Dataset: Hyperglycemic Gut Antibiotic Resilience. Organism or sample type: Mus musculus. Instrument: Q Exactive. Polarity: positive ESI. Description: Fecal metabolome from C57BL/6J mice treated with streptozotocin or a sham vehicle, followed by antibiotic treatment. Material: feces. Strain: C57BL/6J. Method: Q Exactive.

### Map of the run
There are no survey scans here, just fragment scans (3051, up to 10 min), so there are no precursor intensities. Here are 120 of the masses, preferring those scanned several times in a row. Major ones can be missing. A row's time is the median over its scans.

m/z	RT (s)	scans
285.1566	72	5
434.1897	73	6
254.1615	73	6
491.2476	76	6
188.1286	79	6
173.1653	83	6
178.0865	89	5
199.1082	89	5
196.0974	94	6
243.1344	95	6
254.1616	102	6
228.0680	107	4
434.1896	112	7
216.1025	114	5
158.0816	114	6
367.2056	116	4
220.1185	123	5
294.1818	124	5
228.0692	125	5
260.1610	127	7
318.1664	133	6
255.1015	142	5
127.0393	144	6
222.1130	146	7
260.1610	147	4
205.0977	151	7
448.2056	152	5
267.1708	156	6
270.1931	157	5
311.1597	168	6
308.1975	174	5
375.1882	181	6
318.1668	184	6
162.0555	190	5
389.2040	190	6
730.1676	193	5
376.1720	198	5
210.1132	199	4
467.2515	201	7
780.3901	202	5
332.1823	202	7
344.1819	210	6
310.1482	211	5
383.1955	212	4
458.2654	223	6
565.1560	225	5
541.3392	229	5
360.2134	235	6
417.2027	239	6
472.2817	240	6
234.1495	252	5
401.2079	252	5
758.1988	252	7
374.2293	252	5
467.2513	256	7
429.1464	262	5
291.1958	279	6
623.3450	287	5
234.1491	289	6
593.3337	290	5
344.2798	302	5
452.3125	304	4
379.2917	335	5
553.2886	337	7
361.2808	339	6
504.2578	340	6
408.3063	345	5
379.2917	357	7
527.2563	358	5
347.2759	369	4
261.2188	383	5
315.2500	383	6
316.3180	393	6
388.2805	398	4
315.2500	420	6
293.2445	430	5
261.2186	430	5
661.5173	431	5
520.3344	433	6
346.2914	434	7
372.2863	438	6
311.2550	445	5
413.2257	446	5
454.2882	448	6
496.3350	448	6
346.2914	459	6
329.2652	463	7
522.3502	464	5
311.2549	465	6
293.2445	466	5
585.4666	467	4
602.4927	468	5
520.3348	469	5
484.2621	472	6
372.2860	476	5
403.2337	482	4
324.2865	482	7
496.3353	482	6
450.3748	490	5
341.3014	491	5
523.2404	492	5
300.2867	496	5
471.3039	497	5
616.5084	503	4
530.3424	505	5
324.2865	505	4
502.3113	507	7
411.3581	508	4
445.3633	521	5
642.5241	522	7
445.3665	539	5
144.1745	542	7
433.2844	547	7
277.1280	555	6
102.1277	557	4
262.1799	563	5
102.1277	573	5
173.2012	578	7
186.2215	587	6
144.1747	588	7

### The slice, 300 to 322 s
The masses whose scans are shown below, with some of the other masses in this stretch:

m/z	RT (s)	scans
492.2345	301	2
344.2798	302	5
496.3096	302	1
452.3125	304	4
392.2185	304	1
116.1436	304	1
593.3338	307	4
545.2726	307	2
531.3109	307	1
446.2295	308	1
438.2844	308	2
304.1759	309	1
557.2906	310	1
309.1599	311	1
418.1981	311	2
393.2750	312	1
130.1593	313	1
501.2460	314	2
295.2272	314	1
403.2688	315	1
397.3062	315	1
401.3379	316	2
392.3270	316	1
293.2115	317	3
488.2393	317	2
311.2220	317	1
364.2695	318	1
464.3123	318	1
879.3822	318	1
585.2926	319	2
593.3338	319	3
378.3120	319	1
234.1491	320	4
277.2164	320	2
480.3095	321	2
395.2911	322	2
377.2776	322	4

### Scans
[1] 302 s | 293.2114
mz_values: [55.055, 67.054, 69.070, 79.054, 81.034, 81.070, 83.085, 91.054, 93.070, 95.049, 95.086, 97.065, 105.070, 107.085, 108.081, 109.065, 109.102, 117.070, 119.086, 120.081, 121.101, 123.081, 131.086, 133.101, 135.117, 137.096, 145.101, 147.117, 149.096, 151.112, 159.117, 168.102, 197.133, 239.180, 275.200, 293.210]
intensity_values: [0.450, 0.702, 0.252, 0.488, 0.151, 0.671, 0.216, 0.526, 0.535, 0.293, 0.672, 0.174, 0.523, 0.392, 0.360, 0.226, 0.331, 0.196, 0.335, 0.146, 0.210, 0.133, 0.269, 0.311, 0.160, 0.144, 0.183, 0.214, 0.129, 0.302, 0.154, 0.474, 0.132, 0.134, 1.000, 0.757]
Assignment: Level 4: C18H29O3+.
Assigned peaks: 293.210: C18H29O3+ precursor | 275.200: C18H27O2+ | 239.180: C18H23+ | 197.133: C15H17+ | 159.117: C12H15+ | 151.112: C10H15O+ | 149.096: C10H13O+ | 147.117: C11H15+ | 145.101: C11H13+ | 137.096: C9H13O+ | 135.117: C10H15+ | 133.101: C10H13+ | 131.086: C10H11+ | 123.081: C8H11O+ | 121.101: C9H13+ | 119.086: C9H11+ | 117.070: C9H9+ | 109.102: C8H13+ | 109.065: C7H9O+ | 107.085: C8H11+ | 105.070: C8H9+ | 97.065: C6H9O+ | 95.086: C7H11+ | 95.049: C6H7O+ | 93.070: C7H9+ | 91.054: C7H7+ | 83.085: C6H11+ | 81.070: C6H9+ | 81.034: C5H5O+ | 79.054: C6H7+ | 69.070: C5H9+ | 67.054: C5H7+ | 55.055: C4H7+

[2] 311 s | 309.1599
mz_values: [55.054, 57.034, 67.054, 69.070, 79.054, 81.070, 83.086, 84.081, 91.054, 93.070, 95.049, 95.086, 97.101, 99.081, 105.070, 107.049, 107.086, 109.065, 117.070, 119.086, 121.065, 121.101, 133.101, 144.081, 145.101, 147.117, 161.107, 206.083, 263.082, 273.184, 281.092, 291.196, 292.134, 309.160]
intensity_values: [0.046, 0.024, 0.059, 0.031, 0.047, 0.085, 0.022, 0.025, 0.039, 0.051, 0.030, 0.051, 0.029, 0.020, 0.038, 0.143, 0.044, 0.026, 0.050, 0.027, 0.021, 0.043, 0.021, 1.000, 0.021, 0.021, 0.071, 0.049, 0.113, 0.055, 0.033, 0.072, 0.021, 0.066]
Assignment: Ion C19H21N2O2+, likely [M+H]+ of C19H20N2O2; structure open. Class: Indoles and derivatives.
Structure candidates for C19H20N2O2 [M+H]+, most likely first: 3-(4-hydroxyphenyl)-N-[2-(1H-indol-3-yl)ethyl]propanamide, O=C(CCc1ccc(O)cc1)NCCc1c[nH]c2ccccc12 (in silico) 0.17 | not listed 0.83
Assigned peaks: 309.160: C19H21N2O2+ precursor | 161.107: C10H13N2+ | 144.081: C10H10N+ | 121.101: C9H13+ | 117.070: C9H9+ | 107.086: C8H11+ | 107.049: C7H7O+ | 95.086: C7H11+ | 93.070: C7H9+ | 81.070: C6H9+ | 79.054: C6H7+ | 67.054: C5H7+ | 55.054: C4H7+

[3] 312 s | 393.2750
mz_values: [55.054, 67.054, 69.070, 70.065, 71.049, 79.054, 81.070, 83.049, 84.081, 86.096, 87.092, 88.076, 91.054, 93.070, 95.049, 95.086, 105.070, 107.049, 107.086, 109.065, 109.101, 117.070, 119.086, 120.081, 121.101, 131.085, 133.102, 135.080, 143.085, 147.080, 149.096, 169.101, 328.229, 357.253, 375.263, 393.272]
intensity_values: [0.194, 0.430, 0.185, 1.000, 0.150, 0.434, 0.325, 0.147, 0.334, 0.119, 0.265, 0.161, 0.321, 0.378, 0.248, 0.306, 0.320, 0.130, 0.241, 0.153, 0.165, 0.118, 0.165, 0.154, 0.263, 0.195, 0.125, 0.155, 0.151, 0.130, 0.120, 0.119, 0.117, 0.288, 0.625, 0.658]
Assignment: The ion is C22H37N2O4+.
Assigned peaks: 393.272: C22H37N2O4+ precursor | 375.263: C22H35N2O3+ | 357.253: C22H33N2O2+ | 328.229: C21H30NO2+ | 169.101: C13H13+ | 149.096: C10H13O+ | 147.080: C10H11O+ | 143.085: C11H11+ | 135.080: C9H11O+ | 133.102: C10H13+ | 131.085: C10H11+ | 121.101: C9H13+ | 120.081: C8H10N+ | 119.086: C9H11+ | 117.070: C9H9+ | 109.101: C8H13+ | 109.065: C7H9O+ | 107.086: C8H11+ | 107.049: C7H7O+ | 105.070: C8H9+ | 95.086: C7H11+ | 95.049: C6H7O+ | 93.070: C7H9+ | 91.054: C7H7+ | 88.076: C4H10NO+ | 87.092: C4H11N2+ | 86.096: C5H12N+ | 84.081: C5H10N+ | 83.049: C5H7O+ | 81.070: C6H9+ | 79.054: C6H7+ | 71.049: C4H7O+ | 70.065: C4H8N+ | 69.070: C5H9+ | 67.054: C5H7+ | 55.054: C4H7+

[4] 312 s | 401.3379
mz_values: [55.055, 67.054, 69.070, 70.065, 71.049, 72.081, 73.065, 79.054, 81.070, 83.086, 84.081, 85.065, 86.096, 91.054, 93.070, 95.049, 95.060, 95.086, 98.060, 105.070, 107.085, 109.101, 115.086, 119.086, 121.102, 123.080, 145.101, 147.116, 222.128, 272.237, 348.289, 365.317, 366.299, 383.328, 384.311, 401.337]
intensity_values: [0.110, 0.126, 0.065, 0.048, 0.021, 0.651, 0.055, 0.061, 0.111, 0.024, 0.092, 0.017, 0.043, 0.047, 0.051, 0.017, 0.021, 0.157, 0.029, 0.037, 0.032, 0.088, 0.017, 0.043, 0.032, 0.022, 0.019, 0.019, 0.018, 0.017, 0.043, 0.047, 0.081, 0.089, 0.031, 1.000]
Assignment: Ion C22H45N2O4+, likely [M+H]+ of C22H44N2O4; structure open.
Assigned peaks: 401.337: C22H45N2O4+ precursor | 384.311: C22H42NO4+ | 383.328: C22H43N2O3+ | 366.299: C22H40NO3+ | 365.317: C22H41N2O2+ | 348.289: C22H38NO2+ | 121.102: C9H13+ | 119.086: C9H11+ | 109.101: C8H13+ | 107.085: C8H11+ | 105.070: C8H9+ | 98.060: C5H8NO+ | 95.086: C7H11+ | 93.070: C7H9+ | 91.054: C7H7+ | 86.096: C5H12N+ | 84.081: C5H10N+ | 81.070: C6H9+ | 79.054: C6H7+ | 73.065: C4H9O+ | 72.081: C4H10N+ | 70.065: C4H8N+ | 69.070: C5H9+ | 67.054: C5H7+ | 55.055: C4H7+

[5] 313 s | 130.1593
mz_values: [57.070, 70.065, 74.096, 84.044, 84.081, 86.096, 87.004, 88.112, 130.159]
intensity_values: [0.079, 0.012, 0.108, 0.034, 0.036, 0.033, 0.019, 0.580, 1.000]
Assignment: The ion is C8H20N+.
Assigned peaks: 130.159: C8H20N+ precursor | 88.112: C5H14N+ | 86.096: C5H12N+ | 74.096: C4H12N+ | 57.070: C4H9+

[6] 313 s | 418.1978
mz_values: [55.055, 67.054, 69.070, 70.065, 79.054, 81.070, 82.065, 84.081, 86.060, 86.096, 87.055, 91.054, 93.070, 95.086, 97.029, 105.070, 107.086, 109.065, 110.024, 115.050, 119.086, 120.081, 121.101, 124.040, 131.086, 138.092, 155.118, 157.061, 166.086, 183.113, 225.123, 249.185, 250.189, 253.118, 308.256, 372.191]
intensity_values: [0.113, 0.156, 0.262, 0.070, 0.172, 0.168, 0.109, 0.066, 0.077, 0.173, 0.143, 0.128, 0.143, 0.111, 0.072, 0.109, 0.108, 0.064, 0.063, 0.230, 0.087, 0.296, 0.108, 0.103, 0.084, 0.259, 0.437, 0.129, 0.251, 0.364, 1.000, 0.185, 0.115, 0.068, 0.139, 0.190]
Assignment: Ion formula probably C21H28N3O6+.
Assigned peaks: 372.191: C20H26N3O4+ | 253.118: C12H17N2O4+ | 249.185: C16H25O2+ | 225.123: C11H17N2O3+ | 183.113: C9H15N2O2+ | 166.086: C9H12NO2+ | 157.061: C6H9N2O3+ | 155.118: C8H15N2O+ | 138.092: C8H12NO+ | 131.086: C10H11+ | 124.040: C6H6NO2+ | 121.101: C9H13+ | 120.081: C8H10N+ | 119.086: C9H11+ | 115.050: C4H7N2O2+ | 110.024: C5H4NO2+ | 109.065: C7H9O+ | 107.086: C8H11+ | 105.070: C8H9+ | 97.029: C5H5O2+ | 95.086: C7H11+ | 93.070: C7H9+ | 91.054: C7H7+ | 87.055: C3H7N2O+ | 86.096: C5H12N+ | 86.060: C4H8NO+ | 84.081: C5H10N+ | 82.065: C5H8N+ | 81.070: C6H9+ | 79.054: C6H7+ | 70.065: C4H8N+ | 69.070: C5H9+ | 67.054: C5H7+ | 55.055: C4H7+

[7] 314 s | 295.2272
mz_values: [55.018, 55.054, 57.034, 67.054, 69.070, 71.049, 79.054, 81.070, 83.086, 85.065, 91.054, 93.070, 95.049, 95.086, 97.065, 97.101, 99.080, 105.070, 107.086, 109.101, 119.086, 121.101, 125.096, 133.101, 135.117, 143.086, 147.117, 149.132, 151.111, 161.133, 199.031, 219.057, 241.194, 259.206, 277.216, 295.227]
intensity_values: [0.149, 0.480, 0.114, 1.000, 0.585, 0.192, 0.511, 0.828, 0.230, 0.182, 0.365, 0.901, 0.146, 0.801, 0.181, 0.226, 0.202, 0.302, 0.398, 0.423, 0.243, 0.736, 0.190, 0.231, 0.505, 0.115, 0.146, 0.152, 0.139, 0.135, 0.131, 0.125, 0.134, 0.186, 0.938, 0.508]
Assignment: The ion is C18H31O3+.
Assigned peaks: 295.227: C18H31O3+ precursor | 277.216: C18H29O2+ | 259.206: C18H27O+ | 241.194: C18H25+ | 161.133: C12H17+ | 151.111: C10H15O+ | 149.132: C11H17+ | 147.117: C11H15+ | 143.086: C11H11+ | 135.117: C10H15+ | 133.101: C10H13+ | 125.096: C8H13O+ | 121.101: C9H13+ | 119.086: C9H11+ | 109.101: C8H13+ | 107.086: C8H11+ | 105.070: C8H9+ | 99.080: C6H11O+ | 97.101: C7H13+ | 97.065: C6H9O+ | 95.086: C7H11+ | 95.049: C6H7O+ | 93.070: C7H9+ | 91.054: C7H7+ | 85.065: C5H9O+ | 83.086: C6H11+ | 81.070: C6H9+ | 79.054: C6H7+ | 71.049: C4H7O+ | 69.070: C5H9+ | 67.054: C5H7+ | 57.034: C3H5O+ | 55.054: C4H7+ | 55.018: C3H3O+

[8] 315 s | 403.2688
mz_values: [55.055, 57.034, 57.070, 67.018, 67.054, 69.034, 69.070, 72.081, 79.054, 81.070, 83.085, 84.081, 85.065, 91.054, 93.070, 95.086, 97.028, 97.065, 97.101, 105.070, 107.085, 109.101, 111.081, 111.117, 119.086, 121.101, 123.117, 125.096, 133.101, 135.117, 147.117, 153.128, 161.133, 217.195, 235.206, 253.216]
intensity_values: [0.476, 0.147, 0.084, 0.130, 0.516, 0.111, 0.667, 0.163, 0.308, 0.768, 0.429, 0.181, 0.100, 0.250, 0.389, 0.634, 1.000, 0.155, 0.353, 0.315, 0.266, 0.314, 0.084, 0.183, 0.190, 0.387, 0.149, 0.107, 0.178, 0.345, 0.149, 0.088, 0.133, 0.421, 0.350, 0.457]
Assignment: Fragments with one fitting formula: 111.117 C8H15+, 97.101 C7H13+, 84.081 C5H10N+, 83.085 C6H11+, 72.081 C4H10N+, 69.070 C5H9+, 57.070 C4H9+, 57.034 C3H5O+, 55.055 C4H7+.

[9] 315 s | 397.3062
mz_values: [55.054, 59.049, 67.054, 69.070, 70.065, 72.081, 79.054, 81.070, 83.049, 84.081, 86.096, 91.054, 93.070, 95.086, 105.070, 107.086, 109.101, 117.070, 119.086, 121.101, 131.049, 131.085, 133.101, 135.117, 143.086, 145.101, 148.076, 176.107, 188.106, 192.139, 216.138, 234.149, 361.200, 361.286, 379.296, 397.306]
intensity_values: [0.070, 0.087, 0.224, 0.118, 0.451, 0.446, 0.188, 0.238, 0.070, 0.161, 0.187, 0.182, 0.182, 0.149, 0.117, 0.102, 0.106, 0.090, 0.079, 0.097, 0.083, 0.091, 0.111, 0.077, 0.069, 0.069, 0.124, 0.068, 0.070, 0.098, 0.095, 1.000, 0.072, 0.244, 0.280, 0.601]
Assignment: Ion C22H41N2O4+, likely [M+H]+ of C22H40N2O4; structure open.
Assigned peaks: 397.306: C22H41N2O4+ precursor | 379.296: C22H39N2O3+ | 361.286: C22H37N2O2+ | 216.138: C14H18NO+ | 192.139: C12H18NO+ | 188.106: C12H14NO+ | 176.107: C11H14NO+ | 148.076: C9H10NO+ | 145.101: C11H13+ | 143.086: C11H11+ | 135.117: C10H15+ | 133.101: C10H13+ | 131.085: C10H11+ | 131.049: C9H7O+ | 121.101: C9H13+ | 119.086: C9H11+ | 117.070: C9H9+ | 109.101: C8H13+ | 107.086: C8H11+ | 105.070: C8H9+ | 95.086: C7H11+ | 93.070: C7H9+ | 91.054: C7H7+ | 86.096: C5H12N+ | 84.081: C5H10N+ | 83.049: C5H7O+ | 81.070: C6H9+ | 79.054: C6H7+ | 72.081: C4H10N+ | 70.065: C4H8N+ | 69.070: C5H9+ | 67.054: C5H7+ | 59.049: C3H7O+ | 55.054: C4H7+

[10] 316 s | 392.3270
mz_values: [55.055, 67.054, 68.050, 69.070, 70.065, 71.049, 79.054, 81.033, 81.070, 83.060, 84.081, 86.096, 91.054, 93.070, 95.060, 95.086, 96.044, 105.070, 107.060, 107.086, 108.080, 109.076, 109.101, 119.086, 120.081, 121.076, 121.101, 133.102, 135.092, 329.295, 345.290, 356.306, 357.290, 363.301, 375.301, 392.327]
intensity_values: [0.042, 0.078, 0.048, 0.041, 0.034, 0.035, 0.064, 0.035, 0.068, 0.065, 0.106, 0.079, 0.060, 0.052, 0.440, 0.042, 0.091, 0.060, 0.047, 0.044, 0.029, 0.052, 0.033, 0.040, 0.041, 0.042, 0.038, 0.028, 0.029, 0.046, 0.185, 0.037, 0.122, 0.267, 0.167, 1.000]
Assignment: Ion formula probably C23H42N3O2+.
Assigned peaks: 392.327: C23H42N3O2+ precursor | 375.301: C23H39N2O2+ | 363.301: C22H39N2O2+ | 357.290: C23H37N2O+ | 356.306: C23H38N3+ | 345.290: C22H37N2O+ | 329.295: C22H37N2+ | 135.092: C8H11N2+ | 133.102: C10H13+ | 121.101: C9H13+ | 121.076: C7H9N2+ | 120.081: C8H10N+ | 119.086: C9H11+ | 109.101: C8H13+ | 109.076: C6H9N2+ | 108.080: C7H10N+ | 107.086: C8H11+ | 107.060: C6H7N2+ | 105.070: C8H9+ | 96.044: C5H6NO+ | 95.086: C7H11+ | 95.060: C5H7N2+ | 93.070: C7H9+ | 91.054: C7H7+ | 86.096: C5H12N+ | 84.081: C5H10N+ | 83.060: C4H7N2+ | 81.070: C6H9+ | 81.033: C5H5O+ | 79.054: C6H7+ | 71.049: C4H7O+ | 70.065: C4H8N+ | 69.070: C5H9+ | 68.050: C4H6N+ | 67.054: C5H7+ | 55.055: C4H7+

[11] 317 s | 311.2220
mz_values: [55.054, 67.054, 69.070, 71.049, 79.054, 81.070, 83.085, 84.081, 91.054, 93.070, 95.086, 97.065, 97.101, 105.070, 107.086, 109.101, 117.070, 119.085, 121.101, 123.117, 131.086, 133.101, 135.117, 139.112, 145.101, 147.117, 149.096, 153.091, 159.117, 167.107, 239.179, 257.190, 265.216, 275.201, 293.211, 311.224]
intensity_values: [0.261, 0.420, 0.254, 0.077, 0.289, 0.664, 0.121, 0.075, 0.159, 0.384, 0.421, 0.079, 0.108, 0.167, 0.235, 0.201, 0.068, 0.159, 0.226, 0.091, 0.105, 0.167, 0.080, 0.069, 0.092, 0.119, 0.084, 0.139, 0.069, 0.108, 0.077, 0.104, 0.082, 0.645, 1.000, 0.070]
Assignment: The ion is C18H31O4+.
Assigned peaks: 311.224: C18H31O4+ precursor | 293.211: C18H29O3+ | 275.201: C18H27O2+ | 265.216: C17H29O2+ | 257.190: C18H25O+ | 239.179: C18H23+ | 167.107: C10H15O2+ | 159.117: C12H15+ | 153.091: C9H13O2+ | 149.096: C10H13O+ | 147.117: C11H15+ | 145.101: C11H13+ | 139.112: C9H15O+ | 135.117: C10H15+ | 133.101: C10H13+ | 131.086: C10H11+ | 123.117: C9H15+ | 121.101: C9H13+ | 119.085: C9H11+ | 117.070: C9H9+ | 109.101: C8H13+ | 107.086: C8H11+ | 105.070: C8H9+ | 97.101: C7H13+ | 97.065: C6H9O+ | 95.086: C7H11+ | 93.070: C7H9+ | 91.054: C7H7+ | 83.085: C6H11+ | 81.070: C6H9+ | 79.054: C6H7+ | 71.049: C4H7O+ | 69.070: C5H9+ | 67.054: C5H7+ | 55.054: C4H7+

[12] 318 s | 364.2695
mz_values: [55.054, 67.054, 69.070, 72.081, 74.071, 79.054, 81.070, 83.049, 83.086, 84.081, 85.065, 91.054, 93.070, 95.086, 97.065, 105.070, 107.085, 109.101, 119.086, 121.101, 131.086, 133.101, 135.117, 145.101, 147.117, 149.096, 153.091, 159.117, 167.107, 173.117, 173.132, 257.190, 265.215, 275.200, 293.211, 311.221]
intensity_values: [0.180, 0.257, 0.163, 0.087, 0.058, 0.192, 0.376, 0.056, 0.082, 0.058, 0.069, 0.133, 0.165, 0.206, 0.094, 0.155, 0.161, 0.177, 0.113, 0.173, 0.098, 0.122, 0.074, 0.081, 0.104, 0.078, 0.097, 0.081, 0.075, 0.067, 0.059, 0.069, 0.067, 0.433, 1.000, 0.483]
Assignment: Ion C18H38NO6+, likely [M+NH4]+ of C18H34O6; structure open.
Structure candidates for C18H34O6 [M+NH4]+, most likely first: Phloionic acid, O=C(O)CCCCCCCC(O)C(O)CCCCCCCC(=O)O 0.46 | not listed 0.54
Assigned peaks: 311.221: C18H31O4+ | 293.211: C18H29O3+ | 275.200: C18H27O2+ | 265.215: C17H29O2+ | 173.132: C13H17+ | 173.117: C9H17O3+ | 167.107: C10H15O2+ | 159.117: C12H15+ | 153.091: C9H13O2+ | 149.096: C10H13O+ | 147.117: C11H15+ | 145.101: C11H13+ | 135.117: C10H15+ | 133.101: C10H13+ | 131.086: C10H11+ | 121.101: C9H13+ | 119.086: C9H11+ | 109.101: C8H13+ | 107.085: C8H11+ | 105.070: C8H9+ | 97.065: C6H9O+ | 95.086: C7H11+ | 93.070: C7H9+ | 91.054: C7H7+ | 85.065: C5H9O+ | 83.086: C6H11+ | 83.049: C5H7O+ | 81.070: C6H9+ | 79.054: C6H7+ | 69.070: C5H9+ | 67.054: C5H7+ | 55.054: C4H7+

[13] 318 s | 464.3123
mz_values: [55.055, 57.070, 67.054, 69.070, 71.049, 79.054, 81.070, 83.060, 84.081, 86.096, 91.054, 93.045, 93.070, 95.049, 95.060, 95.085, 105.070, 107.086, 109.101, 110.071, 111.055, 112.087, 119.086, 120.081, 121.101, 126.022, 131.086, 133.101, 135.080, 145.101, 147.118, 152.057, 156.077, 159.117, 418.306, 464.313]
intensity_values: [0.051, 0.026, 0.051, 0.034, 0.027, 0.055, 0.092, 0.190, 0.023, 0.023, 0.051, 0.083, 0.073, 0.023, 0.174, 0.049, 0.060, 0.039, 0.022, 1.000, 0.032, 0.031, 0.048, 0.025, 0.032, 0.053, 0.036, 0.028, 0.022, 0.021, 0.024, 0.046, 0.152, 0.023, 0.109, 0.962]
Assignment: The ion is C25H42N3O5+. Class: Carboxylic acids and derivatives.
Assigned peaks: 464.313: C25H42N3O5+ precursor | 418.306: C24H40N3O3+ | 156.077: C6H10N3O2+ | 152.057: C4H10NO5+ | 119.086: C9H11+ | 110.071: C5H8N3+ | 105.070: C8H9+ | 95.085: C7H11+ | 95.060: C5H7N2+ | 93.070: C7H9+ | 93.045: C5H5N2+ | 91.054: C7H7+ | 83.060: C4H7N2+ | 81.070: C6H9+ | 79.054: C6H7+ | 67.054: C5H7+ | 55.055: C4H7+

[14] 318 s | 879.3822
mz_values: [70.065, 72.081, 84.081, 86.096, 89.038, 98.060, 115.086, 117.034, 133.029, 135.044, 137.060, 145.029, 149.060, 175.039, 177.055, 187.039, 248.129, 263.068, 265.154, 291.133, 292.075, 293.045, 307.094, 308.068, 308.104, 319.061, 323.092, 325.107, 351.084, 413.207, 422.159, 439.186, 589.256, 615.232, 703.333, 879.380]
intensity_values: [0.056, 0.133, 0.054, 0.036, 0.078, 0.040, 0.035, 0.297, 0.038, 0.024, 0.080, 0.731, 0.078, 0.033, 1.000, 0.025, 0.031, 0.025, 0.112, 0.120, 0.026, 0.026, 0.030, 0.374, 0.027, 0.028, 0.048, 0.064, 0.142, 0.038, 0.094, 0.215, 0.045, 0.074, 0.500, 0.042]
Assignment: Ion C48H55N4O12+, likely [M+H]+ of C48H54N4O12; structure open.
Structure candidates for C48H54N4O12 [M+H]+, most likely first: COc1cc(C=CC(=O)NCCCCNC(=O)C=Cc2cc(OC)c3c(c2)C(C(=O)NCCCCNC(=O)C=Cc2ccc(O)c(OC)c2)C(c2ccc(O)c(OC)c2)O3)ccc1O (in silico) 0.14 | not listed 0.86
Assigned peaks: 879.380: C48H55N4O12+ precursor | 265.154: C14H21N2O3+ | 177.055: C10H9O3+ | 149.060: C9H9O2+ | 145.029: C9H5O2+ | 137.060: C8H9O2+ | 117.034: C8H5O+ | 89.038: C7H5+ | 84.081: C5H10N+ | 72.081: C4H10N+ | 70.065: C4H8N+

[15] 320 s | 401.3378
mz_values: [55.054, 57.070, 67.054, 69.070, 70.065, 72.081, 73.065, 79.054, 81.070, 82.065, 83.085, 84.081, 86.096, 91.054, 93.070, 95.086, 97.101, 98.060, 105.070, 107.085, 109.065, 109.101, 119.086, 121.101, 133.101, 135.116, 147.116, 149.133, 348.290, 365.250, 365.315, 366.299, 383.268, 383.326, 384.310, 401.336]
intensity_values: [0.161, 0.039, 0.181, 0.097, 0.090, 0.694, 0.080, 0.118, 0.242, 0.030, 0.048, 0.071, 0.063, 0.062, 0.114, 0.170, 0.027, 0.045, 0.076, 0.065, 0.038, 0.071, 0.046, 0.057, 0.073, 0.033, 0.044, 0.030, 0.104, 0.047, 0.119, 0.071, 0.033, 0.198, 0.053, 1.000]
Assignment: Ion C22H45N2O4+, likely [M+H]+ of C22H44N2O4; structure open.
Assigned peaks: 401.336: C22H45N2O4+ precursor | 384.310: C22H42NO4+ | 383.326: C22H43N2O3+ | 366.299: C22H40NO3+ | 365.315: C22H41N2O2+ | 348.290: C22H38NO2+ | 149.133: C11H17+ | 147.116: C11H15+ | 135.116: C10H15+ | 133.101: C10H13+ | 121.101: C9H13+ | 119.086: C9H11+ | 109.101: C8H13+ | 109.065: C7H9O+ | 107.085: C8H11+ | 105.070: C8H9+ | 98.060: C5H8NO+ | 95.086: C7H11+ | 93.070: C7H9+ | 91.054: C7H7+ | 86.096: C5H12N+ | 84.081: C5H10N+ | 83.085: C6H11+ | 82.065: C5H8N+ | 81.070: C6H9+ | 79.054: C6H7+ | 73.065: C4H9O+ | 72.081: C4H10N+ | 70.065: C4H8N+ | 69.070: C5H9+ | 67.054: C5H7+ | 57.070: C4H9+ | 55.054: C4H7+

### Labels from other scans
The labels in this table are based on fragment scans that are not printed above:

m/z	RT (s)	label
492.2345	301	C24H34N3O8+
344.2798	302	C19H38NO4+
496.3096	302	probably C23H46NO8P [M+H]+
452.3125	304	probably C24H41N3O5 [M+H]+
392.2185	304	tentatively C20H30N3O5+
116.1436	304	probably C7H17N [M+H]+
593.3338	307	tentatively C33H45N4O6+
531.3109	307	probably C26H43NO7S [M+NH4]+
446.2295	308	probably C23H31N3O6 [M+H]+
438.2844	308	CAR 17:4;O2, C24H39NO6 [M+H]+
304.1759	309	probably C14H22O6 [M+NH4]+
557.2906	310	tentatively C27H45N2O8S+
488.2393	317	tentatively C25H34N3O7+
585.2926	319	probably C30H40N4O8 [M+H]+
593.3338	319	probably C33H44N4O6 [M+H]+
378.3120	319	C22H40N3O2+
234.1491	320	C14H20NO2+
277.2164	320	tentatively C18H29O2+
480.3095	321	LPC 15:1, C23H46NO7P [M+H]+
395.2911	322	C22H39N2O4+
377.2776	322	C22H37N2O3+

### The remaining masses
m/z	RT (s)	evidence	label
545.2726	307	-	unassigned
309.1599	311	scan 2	probably C19H20N2O2 [M+H]+
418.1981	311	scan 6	tentatively C21H28N3O6+
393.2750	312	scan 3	C22H37N2O4+
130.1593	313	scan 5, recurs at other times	C8H20N+ (perhaps background, or a peak's tail)
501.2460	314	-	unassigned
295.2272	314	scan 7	C18H31O3+
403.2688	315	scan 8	unassigned
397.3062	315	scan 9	probably C22H40N2O4 [M+H]+
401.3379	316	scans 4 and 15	probably C22H44N2O4 [M+H]+
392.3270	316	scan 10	tentatively C23H42N3O2+
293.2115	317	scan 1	C18H29O3+
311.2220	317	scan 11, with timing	probably [M+H-2H2O]+ of the molecule that gives 364.2695 (C18H34O6)
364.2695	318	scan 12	probably C18H34O6 [M+NH4]+
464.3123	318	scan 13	C25H42N3O5+
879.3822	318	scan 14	probably C48H54N4O12 [M+H]+

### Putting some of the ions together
- At 318 s, 2 masses probably come from one molecule, C18H34O6: 364.2695 [M+NH4]+ and 311.2220 [M+H-2H2O]+.